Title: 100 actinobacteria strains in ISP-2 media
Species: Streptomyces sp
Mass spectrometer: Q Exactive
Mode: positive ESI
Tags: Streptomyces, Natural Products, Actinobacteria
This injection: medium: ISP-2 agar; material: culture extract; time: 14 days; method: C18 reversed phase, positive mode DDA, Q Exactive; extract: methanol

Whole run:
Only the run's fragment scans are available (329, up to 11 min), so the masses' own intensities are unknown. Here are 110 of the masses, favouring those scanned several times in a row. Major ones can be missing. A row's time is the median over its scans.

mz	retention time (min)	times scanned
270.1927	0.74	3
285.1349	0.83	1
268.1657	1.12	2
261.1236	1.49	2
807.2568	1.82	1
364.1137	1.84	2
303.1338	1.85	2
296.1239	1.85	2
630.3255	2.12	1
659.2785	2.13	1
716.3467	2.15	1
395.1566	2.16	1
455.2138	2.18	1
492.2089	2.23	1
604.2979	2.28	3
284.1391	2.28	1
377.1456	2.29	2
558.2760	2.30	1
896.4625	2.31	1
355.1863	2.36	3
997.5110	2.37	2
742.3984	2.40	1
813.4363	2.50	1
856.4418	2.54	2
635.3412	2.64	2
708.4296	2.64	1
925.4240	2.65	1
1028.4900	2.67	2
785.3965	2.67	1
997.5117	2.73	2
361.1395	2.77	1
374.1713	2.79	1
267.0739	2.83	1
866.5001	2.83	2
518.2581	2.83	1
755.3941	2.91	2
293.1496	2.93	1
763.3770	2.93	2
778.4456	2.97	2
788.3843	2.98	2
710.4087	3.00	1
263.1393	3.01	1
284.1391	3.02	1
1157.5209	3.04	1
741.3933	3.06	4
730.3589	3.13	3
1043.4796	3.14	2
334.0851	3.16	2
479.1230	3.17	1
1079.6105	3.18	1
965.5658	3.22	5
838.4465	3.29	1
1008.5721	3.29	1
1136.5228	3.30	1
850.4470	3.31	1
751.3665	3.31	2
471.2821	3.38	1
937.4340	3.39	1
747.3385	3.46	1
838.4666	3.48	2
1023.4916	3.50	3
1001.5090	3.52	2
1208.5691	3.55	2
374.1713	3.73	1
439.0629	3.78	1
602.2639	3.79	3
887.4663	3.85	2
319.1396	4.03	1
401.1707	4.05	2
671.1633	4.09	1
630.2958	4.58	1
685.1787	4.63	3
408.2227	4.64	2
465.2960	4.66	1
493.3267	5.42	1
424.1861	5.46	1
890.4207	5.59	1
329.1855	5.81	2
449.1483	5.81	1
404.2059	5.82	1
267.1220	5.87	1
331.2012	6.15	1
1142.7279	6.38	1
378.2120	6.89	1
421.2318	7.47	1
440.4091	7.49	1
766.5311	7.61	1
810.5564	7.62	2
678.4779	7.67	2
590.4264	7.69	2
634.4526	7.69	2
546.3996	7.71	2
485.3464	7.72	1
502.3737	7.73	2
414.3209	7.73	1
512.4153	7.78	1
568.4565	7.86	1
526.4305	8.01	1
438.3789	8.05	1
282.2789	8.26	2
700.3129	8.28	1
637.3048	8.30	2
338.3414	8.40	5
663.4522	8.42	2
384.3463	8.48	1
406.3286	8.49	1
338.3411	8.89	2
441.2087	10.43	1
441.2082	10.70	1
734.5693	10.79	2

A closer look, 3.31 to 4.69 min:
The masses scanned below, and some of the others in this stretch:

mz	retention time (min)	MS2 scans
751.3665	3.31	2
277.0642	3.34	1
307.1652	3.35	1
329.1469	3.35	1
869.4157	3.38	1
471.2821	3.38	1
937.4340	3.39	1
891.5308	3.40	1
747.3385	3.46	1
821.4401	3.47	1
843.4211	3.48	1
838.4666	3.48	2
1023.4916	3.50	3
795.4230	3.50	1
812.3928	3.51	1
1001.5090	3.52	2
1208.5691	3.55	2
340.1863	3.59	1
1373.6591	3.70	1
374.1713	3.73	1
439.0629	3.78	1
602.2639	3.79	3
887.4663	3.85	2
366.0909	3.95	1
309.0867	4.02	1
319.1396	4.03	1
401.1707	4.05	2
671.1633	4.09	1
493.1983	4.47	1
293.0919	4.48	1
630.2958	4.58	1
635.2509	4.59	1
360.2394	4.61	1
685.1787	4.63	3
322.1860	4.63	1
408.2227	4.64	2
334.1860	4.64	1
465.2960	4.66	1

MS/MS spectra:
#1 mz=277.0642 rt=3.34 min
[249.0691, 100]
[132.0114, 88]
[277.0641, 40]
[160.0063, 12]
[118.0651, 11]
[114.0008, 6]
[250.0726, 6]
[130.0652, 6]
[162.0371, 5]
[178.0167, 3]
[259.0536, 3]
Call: C13H13N2O3S+; most likely C13H12N2O3S as [M+H]+. No structure assigned. Estimated probability 0.87.
Annotated peaks: 277.0641 = precursor; 249.0691 = C12H13N2O2S+; 162.0371 = C9H8NS+; 160.0063 = C5H6NO3S+; 132.0114 = C4H6NO2S+; 130.0652 = C9H8N+; 118.0651 = C8H8N+; 114.0008 = C4H4NOS+
Candidates for C13H12N2O3S [M+H]+, with the chance of each: O=C(O)C1CSC(c2c[nH]c3ccccc23)C(=O)N1 (in silico), p=0.09; O=C(O)C1CSC(=O)C(c2c[nH]c3ccccc23)N1 (in silico), p=0.04; none of these, p=0.87

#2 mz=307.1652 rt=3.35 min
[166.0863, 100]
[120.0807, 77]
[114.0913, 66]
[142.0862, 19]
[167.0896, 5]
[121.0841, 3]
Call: Tentatively Acetyl-valyl-phenylalanine, CC(=O)NC(C(=O)NC(Cc1ccccc1)C(=O)O)C(C)C or a related isomer (C16H22N2O4, [M+H]+). Estimated probability 0.53. Class: Carboxylic acids and derivatives.
Annotated peaks: 166.0863 = C9H12NO2+; 142.0862 = C7H12NO2+; 120.0807 = C8H10N+; 114.0913 = C6H12NO+

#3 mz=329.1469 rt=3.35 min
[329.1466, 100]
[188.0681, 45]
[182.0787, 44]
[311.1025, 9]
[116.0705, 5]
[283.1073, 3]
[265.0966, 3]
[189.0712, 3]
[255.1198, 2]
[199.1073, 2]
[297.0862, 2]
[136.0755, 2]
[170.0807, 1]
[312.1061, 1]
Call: Appears at about the same time as scan 2, and the two masses fit one molecule, C16H22N2O4, as [M+H]+ there and [M+Na]+ here. The ion is then C16H22N2NaO4+.
Annotated peaks: 329.1466 = precursor; 199.1073 = C9H15N2O3+; 188.0681 = C9H11NNaO2+; 182.0787 = C7H13NNaO3+; 116.0705 = C5H10NO2+

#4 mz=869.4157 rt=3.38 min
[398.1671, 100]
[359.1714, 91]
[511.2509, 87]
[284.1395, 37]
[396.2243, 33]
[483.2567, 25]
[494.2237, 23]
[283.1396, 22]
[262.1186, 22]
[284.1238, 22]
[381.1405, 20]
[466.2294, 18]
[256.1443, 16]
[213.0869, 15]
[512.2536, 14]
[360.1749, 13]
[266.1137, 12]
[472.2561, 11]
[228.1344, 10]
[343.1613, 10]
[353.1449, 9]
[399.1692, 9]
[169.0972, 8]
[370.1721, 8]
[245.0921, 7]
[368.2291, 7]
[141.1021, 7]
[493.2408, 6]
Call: C40H57N10O12+; most likely C40H56N10O12 as [M+H]+. No structure assigned. Estimated probability 0.82. Class: Polypeptides.
Annotated peaks: 284.1395 = C16H18N3O2+; 284.1238 = C12H18N3O5+; 262.1186 = C13H16N3O3+; 256.1443 = C15H18N3O+; 245.0921 = C13H13N2O3+; 228.1344 = C10H18N3O3+; 213.0869 = C9H13N2O4+; 169.0972 = C8H13N2O2+; 141.1021 = C7H13N2O+

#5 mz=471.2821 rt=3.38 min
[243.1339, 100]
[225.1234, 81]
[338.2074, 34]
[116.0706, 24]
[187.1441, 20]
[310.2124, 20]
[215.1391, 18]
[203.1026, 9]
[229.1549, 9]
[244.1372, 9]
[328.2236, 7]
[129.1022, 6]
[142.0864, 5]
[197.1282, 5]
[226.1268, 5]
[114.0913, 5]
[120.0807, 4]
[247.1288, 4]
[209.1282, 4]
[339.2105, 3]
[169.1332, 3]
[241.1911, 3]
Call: C22H39N4O7+; most likely C22H38N4O7 as [M+H]+. No structure assigned. Estimated probability 0.99.
Annotated peaks: 338.2074 = C17H28N3O4+; 328.2236 = C16H30N3O4+; 310.2124 = C16H28N3O3+; 243.1339 = C11H19N2O4+; 229.1549 = C11H21N2O3+; 225.1234 = C11H17N2O3+; 215.1391 = C10H19N2O3+; 203.1026 = C8H15N2O4+; 197.1282 = C10H17N2O2+; 187.1441 = C9H19N2O2+; 142.0864 = C7H12NO2+; 129.1022 = C6H13N2O+; 120.0807 = C8H10N+; 116.0706 = C5H10NO2+; 114.0913 = C6H12NO+

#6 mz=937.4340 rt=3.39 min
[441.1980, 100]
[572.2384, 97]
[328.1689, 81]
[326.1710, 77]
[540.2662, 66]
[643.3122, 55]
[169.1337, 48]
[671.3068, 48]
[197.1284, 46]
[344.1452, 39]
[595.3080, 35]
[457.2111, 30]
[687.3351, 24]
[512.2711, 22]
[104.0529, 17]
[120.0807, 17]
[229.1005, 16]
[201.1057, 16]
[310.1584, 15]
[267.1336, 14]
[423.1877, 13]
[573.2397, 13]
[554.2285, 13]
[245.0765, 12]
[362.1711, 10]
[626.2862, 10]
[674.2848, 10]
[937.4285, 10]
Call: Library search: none. No confident formula. Low-mass fragments fit 169.1337 C9H17N2O+, 120.0807 C8H10N+.

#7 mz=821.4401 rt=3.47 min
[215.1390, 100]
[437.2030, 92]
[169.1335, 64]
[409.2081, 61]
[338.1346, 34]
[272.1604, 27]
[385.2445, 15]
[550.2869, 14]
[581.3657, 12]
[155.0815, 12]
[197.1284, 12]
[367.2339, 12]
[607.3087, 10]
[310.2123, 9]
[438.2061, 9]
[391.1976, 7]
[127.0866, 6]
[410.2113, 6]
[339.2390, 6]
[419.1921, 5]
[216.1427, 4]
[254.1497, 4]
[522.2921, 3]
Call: C38H61N8O12+; most likely C38H60N8O12 as [M+H]+. No structure assigned. Estimated probability 0.93. Class: Polypeptides.
Annotated peaks: 310.2123 = C16H28N3O3+; 215.1390 = C10H19N2O3+; 197.1284 = C10H17N2O2+; 169.1335 = C9H17N2O+; 155.0815 = C7H11N2O2+; 127.0866 = C6H11N2O+
Candidates for C38H60N8O12 [M+H]+, with the chance of each: CC(C)CC(NC(=O)C(NC(=O)C1CCCN1C(=O)C(CCC(=O)O)NC(=O)C1CCC(=O)N1)C(C)C)C(=O)NCC(=O)N1CCCC1C(=O)NC(C(=O)O)C(C)C (in silico), p=0.20; none of these, p=0.80

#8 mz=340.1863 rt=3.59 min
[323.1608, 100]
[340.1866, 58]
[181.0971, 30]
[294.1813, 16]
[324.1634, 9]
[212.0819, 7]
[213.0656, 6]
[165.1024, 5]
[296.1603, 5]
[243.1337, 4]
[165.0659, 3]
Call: C16H26N3O5+; most likely C16H25N3O5 as [M+H]+. No structure assigned. Estimated probability 0.71.
Annotated peaks: 340.1866 = precursor; 323.1608 = C16H23N2O5+; 296.1603 = C14H22N3O4+; 294.1813 = C15H24N3O3+; 243.1337 = C11H19N2O4+; 181.0971 = C9H13N2O2+; 165.1024 = C9H13N2O+

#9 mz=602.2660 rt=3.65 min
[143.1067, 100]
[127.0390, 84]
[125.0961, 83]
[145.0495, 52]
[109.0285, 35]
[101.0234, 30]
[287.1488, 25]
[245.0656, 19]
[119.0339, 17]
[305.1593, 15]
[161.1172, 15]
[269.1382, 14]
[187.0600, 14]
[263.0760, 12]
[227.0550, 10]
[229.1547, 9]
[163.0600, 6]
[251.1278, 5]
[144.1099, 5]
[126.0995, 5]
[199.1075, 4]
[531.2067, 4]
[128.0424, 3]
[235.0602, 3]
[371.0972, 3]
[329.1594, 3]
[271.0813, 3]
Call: Best ion formula, uncertain: C24H44NO16+. Estimated probability 0.60.
Annotated peaks: 305.1593 = C14H25O7+; 287.1488 = C14H23O6+; 269.1382 = C14H21O5+; 263.0760 = C10H15O8+; 251.1278 = C14H19O4+; 245.0656 = C10H13O7+; 227.0550 = C10H11O6+; 187.0600 = C8H11O5+; 163.0600 = C6H11O5+; 161.1172 = C8H17O3+; 145.0495 = C6H9O4+; 143.1067 = C8H15O2+; 127.0390 = C6H7O3+; 125.0961 = C8H13O+; 119.0339 = C4H7O4+; 109.0285 = C6H5O2+; 101.0234 = C4H5O3+

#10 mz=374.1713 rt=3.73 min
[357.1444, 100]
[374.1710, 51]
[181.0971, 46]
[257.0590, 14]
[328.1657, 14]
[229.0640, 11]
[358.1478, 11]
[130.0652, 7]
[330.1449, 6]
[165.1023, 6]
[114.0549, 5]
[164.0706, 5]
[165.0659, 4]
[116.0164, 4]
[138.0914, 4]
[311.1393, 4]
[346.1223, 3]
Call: Ion formula C19H24N3O5+; adduct and structure open. Estimated probability 0.98.
Annotated peaks: 374.1710 = precursor; 357.1444 = C19H21N2O5+; 330.1449 = C17H20N3O4+; 328.1657 = C18H22N3O3+; 229.0640 = C17H9O+; 181.0971 = C9H13N2O2+; 165.1023 = C9H13N2O+; 165.0659 = C8H9N2O2+; 164.0706 = C9H10NO2+; 138.0914 = C8H12NO+; 130.0652 = C9H8N+; 114.0549 = C5H8NO2+

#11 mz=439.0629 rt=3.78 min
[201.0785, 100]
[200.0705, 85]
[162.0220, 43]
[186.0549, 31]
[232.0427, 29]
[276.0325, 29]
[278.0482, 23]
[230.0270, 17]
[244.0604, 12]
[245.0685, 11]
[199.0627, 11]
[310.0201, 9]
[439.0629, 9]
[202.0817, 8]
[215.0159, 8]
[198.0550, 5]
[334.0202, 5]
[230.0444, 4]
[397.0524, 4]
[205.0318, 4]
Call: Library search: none. Candidate ion formulas, none certain: C18H19N2O7S2+, score 0.71. Top candidate: [M+H]+ of C18H18N2O7S2. If C18H19N2O7S2+: peaks explained: 397.0524 C16H17N2O6S2+, 334.0202 C15H12NO4S2+, 310.0201 C13H12NO4S2+, 278.0482 C13H12NO4S+, 276.0325 C13H10NO4S+, 244.0604 C13H10NO4+, 232.0427 C12H10NO2S+, 230.0444 C12H8NO4+, 230.0270 C12H8NO2S+, 205.0318 C11H9O2S+, 200.0705 C12H10NO2+, 198.0550 C12H8NO2+, 186.0549 C11H8NO2+, 162.0220 C5H8NO3S+.

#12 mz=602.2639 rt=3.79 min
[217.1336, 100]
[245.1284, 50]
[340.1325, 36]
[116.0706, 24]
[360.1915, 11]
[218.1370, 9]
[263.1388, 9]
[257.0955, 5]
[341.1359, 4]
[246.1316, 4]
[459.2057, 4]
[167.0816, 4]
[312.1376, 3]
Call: C29H40N5O7S+; most likely C29H39N5O7S as [M+H]+. No structure assigned. Estimated probability 0.99.
Annotated peaks: 340.1325 = C15H22N3O4S+; 263.1388 = C14H19N2O3+; 245.1284 = C14H17N2O2+; 217.1336 = C13H17N2O+; 116.0706 = C5H10NO2+
Candidates for C29H39N5O7S [M+H]+, with the chance of each: CSCCC(NC(=O)C1CCC(=O)N1)C(=O)N1CCCC1C(=O)NC(Cc1ccccc1)C(=O)N1CCCC1C(=O)O (in silico), p=0.22; none of these, p=0.78

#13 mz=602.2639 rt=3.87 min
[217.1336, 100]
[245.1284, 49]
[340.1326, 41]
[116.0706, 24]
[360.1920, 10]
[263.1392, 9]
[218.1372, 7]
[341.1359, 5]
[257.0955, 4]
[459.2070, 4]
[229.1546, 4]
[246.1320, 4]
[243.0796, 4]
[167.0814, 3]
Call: C29H40N5O7S+; most likely C29H39N5O7S as [M+H]+. No structure assigned. Estimated probability 0.99.
Annotated peaks: 459.2070 = C23H31N4O4S+; 340.1326 = C15H22N3O4S+; 263.1392 = C14H19N2O3+; 245.1284 = C14H17N2O2+; 217.1336 = C13H17N2O+; 116.0706 = C5H10NO2+
Candidates for C29H39N5O7S [M+H]+, with the chance of each: CSCCC(NC(=O)C1CCC(=O)N1)C(=O)N1CCCC1C(=O)NC(Cc1ccccc1)C(=O)N1CCCC1C(=O)O (in silico), p=0.22; none of these, p=0.78

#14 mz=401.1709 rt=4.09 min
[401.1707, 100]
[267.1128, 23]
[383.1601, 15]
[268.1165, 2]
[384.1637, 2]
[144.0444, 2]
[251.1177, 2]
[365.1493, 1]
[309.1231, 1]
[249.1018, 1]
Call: Best ion formula, uncertain: C21H25N2O6+. Estimated probability 0.61.
Annotated peaks: 401.1707 = precursor; 383.1601 = C21H23N2O5+; 365.1493 = C21H21N2O4+; 309.1231 = C18H17N2O3+; 267.1128 = C16H15N2O2+; 251.1177 = C16H15N2O+; 144.0444 = C9H6NO+

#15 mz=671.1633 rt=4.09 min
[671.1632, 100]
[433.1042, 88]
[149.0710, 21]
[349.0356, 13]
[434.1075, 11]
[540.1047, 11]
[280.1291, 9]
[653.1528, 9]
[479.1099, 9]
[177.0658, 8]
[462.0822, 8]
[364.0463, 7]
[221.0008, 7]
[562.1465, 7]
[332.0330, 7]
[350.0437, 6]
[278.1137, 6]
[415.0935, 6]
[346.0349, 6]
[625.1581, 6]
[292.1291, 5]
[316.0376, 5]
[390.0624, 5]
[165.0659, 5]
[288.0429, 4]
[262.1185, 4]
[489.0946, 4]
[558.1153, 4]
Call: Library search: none. No confident formula. Losses from the precursor: H2O to 653.1528.

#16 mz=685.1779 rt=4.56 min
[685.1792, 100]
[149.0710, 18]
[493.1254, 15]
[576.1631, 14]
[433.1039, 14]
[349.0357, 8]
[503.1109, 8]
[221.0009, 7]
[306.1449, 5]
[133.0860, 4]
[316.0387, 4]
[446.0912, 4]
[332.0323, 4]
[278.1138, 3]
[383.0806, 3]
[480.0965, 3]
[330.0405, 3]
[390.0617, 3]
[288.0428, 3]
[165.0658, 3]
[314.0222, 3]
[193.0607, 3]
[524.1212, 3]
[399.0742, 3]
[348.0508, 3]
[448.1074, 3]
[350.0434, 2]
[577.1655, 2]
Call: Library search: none. No confident formula. Low-mass fragments fit 133.0860 C6H13O3+.

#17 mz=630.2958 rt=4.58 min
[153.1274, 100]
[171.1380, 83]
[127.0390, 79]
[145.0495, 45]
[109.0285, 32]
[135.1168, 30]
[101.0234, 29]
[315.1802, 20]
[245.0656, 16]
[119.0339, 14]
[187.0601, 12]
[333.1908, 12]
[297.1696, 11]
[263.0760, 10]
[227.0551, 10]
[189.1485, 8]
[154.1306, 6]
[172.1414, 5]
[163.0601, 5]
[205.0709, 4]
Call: Best ion formula, uncertain: C26H48NO16+. Estimated probability 0.81.
Annotated peaks: 333.1908 = C16H29O7+; 315.1802 = C16H27O6+; 297.1696 = C16H25O5+; 263.0760 = C10H15O8+; 245.0656 = C10H13O7+; 227.0551 = C10H11O6+; 189.1485 = C10H21O3+; 187.0601 = C8H11O5+; 171.1380 = C10H19O2+; 163.0601 = C6H11O5+; 153.1274 = C10H17O+; 145.0495 = C6H9O4+; 135.1168 = C10H15+; 127.0390 = C6H7O3+; 119.0339 = C4H7O4+; 109.0285 = C6H5O2+; 101.0234 = C4H5O3+

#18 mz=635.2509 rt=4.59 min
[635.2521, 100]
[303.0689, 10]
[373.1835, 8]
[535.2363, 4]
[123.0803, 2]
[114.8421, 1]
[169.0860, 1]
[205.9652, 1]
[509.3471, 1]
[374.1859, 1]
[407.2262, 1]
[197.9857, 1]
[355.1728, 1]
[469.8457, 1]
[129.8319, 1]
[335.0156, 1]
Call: Best ion formula, uncertain: C26H44NaO16+. Estimated probability 0.64.
Annotated peaks: 635.2521 = precursor; 373.1835 = C16H30NaO8+; 355.1728 = C16H28NaO7+; 303.0689 = C10H16NaO9+; 169.0860 = C9H13O3+; 123.0803 = C8H11O+

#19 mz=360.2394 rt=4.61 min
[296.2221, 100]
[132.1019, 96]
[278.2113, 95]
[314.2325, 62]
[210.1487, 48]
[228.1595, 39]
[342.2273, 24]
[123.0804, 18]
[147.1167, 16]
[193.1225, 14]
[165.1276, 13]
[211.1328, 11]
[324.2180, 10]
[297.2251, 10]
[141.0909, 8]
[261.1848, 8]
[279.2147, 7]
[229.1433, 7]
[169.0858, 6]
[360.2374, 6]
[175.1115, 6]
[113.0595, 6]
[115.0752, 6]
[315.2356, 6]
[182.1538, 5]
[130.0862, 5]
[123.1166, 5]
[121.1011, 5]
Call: Best ion formula, uncertain: C18H34NO6+. Estimated probability 0.82.
Annotated peaks: 360.2374 = precursor; 342.2273 = C18H32NO5+; 324.2180 = C18H30NO4+; 314.2325 = C17H32NO4+; 296.2221 = C17H30NO3+; 278.2113 = C17H28NO2+; 261.1848 = C17H25O2+; 229.1433 = C12H21O4+; 228.1595 = C12H22NO3+; 211.1328 = C12H19O3+; 210.1487 = C12H20NO2+; 193.1225 = C12H17O2+; 182.1538 = C11H20NO+; 175.1115 = C12H15O+; 169.0858 = C9H13O3+; 165.1276 = C11H17O+; 147.1167 = C11H15+; 141.0909 = C8H13O2+; 132.1019 = C6H14NO2+; 130.0862 = C6H12NO2+; 123.1166 = C9H15+; 123.0804 = C8H11O+; 121.1011 = C9H13+; 115.0752 = C6H11O2+; 113.0595 = C6H9O2+

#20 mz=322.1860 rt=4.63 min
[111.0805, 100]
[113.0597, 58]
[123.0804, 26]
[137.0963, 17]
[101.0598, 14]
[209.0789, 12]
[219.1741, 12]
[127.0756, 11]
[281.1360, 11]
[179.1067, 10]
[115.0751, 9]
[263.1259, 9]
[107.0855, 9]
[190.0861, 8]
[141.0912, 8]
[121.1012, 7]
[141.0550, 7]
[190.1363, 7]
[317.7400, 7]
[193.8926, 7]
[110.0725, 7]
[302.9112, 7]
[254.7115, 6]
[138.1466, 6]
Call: C14H28NO7+; most likely C14H24O7 as [M+NH4]+. No structure assigned. Estimated probability 0.86.
Annotated peaks: 190.0861 = C11H12NO2+; 179.1067 = C11H15O2+; 141.0912 = C8H13O2+; 141.0550 = C7H9O3+; 137.0963 = C9H13O+; 127.0756 = C7H11O2+; 123.0804 = C8H11O+; 121.1012 = C9H13+; 115.0751 = C6H11O2+; 113.0597 = C6H9O2+; 111.0805 = C7H11O+; 107.0855 = C8H11+; 101.0598 = C5H9O2+

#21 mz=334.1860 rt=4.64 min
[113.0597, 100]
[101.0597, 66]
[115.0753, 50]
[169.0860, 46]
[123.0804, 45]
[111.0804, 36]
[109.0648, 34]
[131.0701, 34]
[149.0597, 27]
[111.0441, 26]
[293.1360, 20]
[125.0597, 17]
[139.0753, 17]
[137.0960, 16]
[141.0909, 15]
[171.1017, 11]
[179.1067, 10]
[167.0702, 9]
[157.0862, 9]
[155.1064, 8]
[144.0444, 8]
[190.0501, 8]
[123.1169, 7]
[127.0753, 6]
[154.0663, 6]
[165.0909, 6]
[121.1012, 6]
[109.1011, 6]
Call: C15H28NO7+; most likely C15H24O7 as [M+NH4]+. No structure assigned. Estimated probability 0.87.
Annotated peaks: 179.1067 = C11H15O2+; 171.1017 = C9H15O3+; 169.0860 = C9H13O3+; 167.0702 = C9H11O3+; 165.0909 = C10H13O2+; 157.0862 = C8H13O3+; 155.1064 = C9H15O2+; 149.0597 = C9H9O2+; 141.0909 = C8H13O2+; 139.0753 = C8H11O2+; 137.0960 = C9H13O+; 131.0701 = C6H11O3+; 127.0753 = C7H11O2+; 125.0597 = C7H9O2+; 123.1169 = C9H15+; 123.0804 = C8H11O+; 121.1012 = C9H13+; 115.0753 = C6H11O2+; 113.0597 = C6H9O2+; 111.0804 = C7H11O+; 111.0441 = C6H7O2+; 109.1011 = C8H13+; 109.0648 = C7H9O+; 101.0597 = C5H9O2+

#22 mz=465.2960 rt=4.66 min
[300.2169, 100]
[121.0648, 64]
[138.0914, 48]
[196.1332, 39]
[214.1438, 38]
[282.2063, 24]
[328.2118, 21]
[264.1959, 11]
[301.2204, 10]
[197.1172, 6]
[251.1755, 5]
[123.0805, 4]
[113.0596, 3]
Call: Best ion formula, uncertain: C25H41N2O6+. Estimated probability 0.59.
Annotated peaks: 328.2118 = C17H30NO5+; 300.2169 = C16H30NO4+; 282.2063 = C16H28NO3+; 264.1959 = C16H26NO2+; 251.1755 = C14H23N2O2+; 214.1438 = C11H20NO3+; 197.1172 = C11H17O3+; 196.1332 = C11H18NO2+; 138.0914 = C8H12NO+; 121.0648 = C8H9O+

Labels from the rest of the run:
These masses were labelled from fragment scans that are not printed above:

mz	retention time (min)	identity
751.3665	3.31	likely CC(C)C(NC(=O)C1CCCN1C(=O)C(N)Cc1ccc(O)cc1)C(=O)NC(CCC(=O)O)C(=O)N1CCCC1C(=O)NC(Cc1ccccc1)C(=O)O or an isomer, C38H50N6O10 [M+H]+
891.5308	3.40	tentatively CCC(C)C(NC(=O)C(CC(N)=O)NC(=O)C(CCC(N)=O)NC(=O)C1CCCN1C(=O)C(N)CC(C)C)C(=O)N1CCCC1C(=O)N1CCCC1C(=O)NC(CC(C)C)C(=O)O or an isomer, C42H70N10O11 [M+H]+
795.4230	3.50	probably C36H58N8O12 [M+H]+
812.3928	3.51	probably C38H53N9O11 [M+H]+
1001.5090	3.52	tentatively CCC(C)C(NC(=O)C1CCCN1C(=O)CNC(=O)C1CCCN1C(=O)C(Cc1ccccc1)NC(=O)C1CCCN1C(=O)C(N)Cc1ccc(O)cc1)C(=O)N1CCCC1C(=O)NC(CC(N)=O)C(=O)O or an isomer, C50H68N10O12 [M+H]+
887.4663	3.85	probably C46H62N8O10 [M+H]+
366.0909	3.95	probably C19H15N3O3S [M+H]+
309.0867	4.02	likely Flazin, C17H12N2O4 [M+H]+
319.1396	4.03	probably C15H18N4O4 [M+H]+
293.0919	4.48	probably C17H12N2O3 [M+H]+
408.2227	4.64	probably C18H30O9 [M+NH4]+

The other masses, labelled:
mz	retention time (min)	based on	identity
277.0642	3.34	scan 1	probably C13H12N2O3S [M+H]+
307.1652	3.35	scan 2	tentatively Acetyl-valyl-phenylalanine or an isomer, C16H22N2O4 [M+H]+
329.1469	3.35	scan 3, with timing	probably [M+Na]+ of the molecule that gives 307.1652 (tentatively Acetyl-valyl-phenylalanine or an isomer)
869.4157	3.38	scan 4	probably C40H56N10O12 [M+H]+
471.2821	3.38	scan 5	probably C22H38N4O7 [M+H]+
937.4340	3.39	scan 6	not assigned
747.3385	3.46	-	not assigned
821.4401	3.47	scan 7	probably C38H60N8O12 [M+H]+
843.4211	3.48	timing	probably [M+Na]+ of the molecule that gives 821.4401 (C38H60N8O12)
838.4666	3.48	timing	probably [M+NH4]+ of the molecule that gives 821.4401 (C38H60N8O12)
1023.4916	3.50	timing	probably [M+Na]+ of the molecule that gives 1001.5090 (C50H68N10O12)
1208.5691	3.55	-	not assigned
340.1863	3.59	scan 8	probably C16H25N3O5 [M+H]+
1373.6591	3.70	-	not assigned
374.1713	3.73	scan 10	C19H24N3O5+
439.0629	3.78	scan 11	not assigned
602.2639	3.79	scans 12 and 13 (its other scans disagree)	probably C29H39N5O7S [M+H]+
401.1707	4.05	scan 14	tentatively C21H25N2O6+
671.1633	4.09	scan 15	not assigned
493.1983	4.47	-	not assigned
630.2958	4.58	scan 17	tentatively C26H48NO16+
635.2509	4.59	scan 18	tentatively C26H44NaO16+
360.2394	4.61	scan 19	tentatively C18H34NO6+
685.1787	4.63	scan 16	not assigned
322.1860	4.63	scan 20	probably C14H24O7 [M+NH4]+
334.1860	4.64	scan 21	probably C15H24O7 [M+NH4]+
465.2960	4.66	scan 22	tentatively C25H41N2O6+

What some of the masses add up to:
- At 3.35 min, 2 masses probably come from one molecule, tentatively Acetyl-valyl-phenylalanine or an isomer (C16H22N2O4): 307.1652 [M+H]+ and 329.1469 [M+Na]+.
- At 3.47 min, 3 masses probably come from one molecule, C38H60N8O12: 821.4401 [M+H]+, 843.4211 [M+Na]+ and 838.4666 [M+NH4]+.
- At 3.52 min, 2 masses probably come from one molecule, tentatively CCC(C)C(NC(=O)C1CCCN1C(=O)CNC(=O)C1CCCN1C(=O)C(Cc1ccccc1)NC(=O)C1CCCN1C(=O)C(N)Cc1ccc(O)cc1)C(=O)N1CCCC1C(=O)NC(CC(N)=O)C(=O)O or an isomer (C50H68N10O12): 1001.5090 [M+H]+ and 1023.4916 [M+Na]+.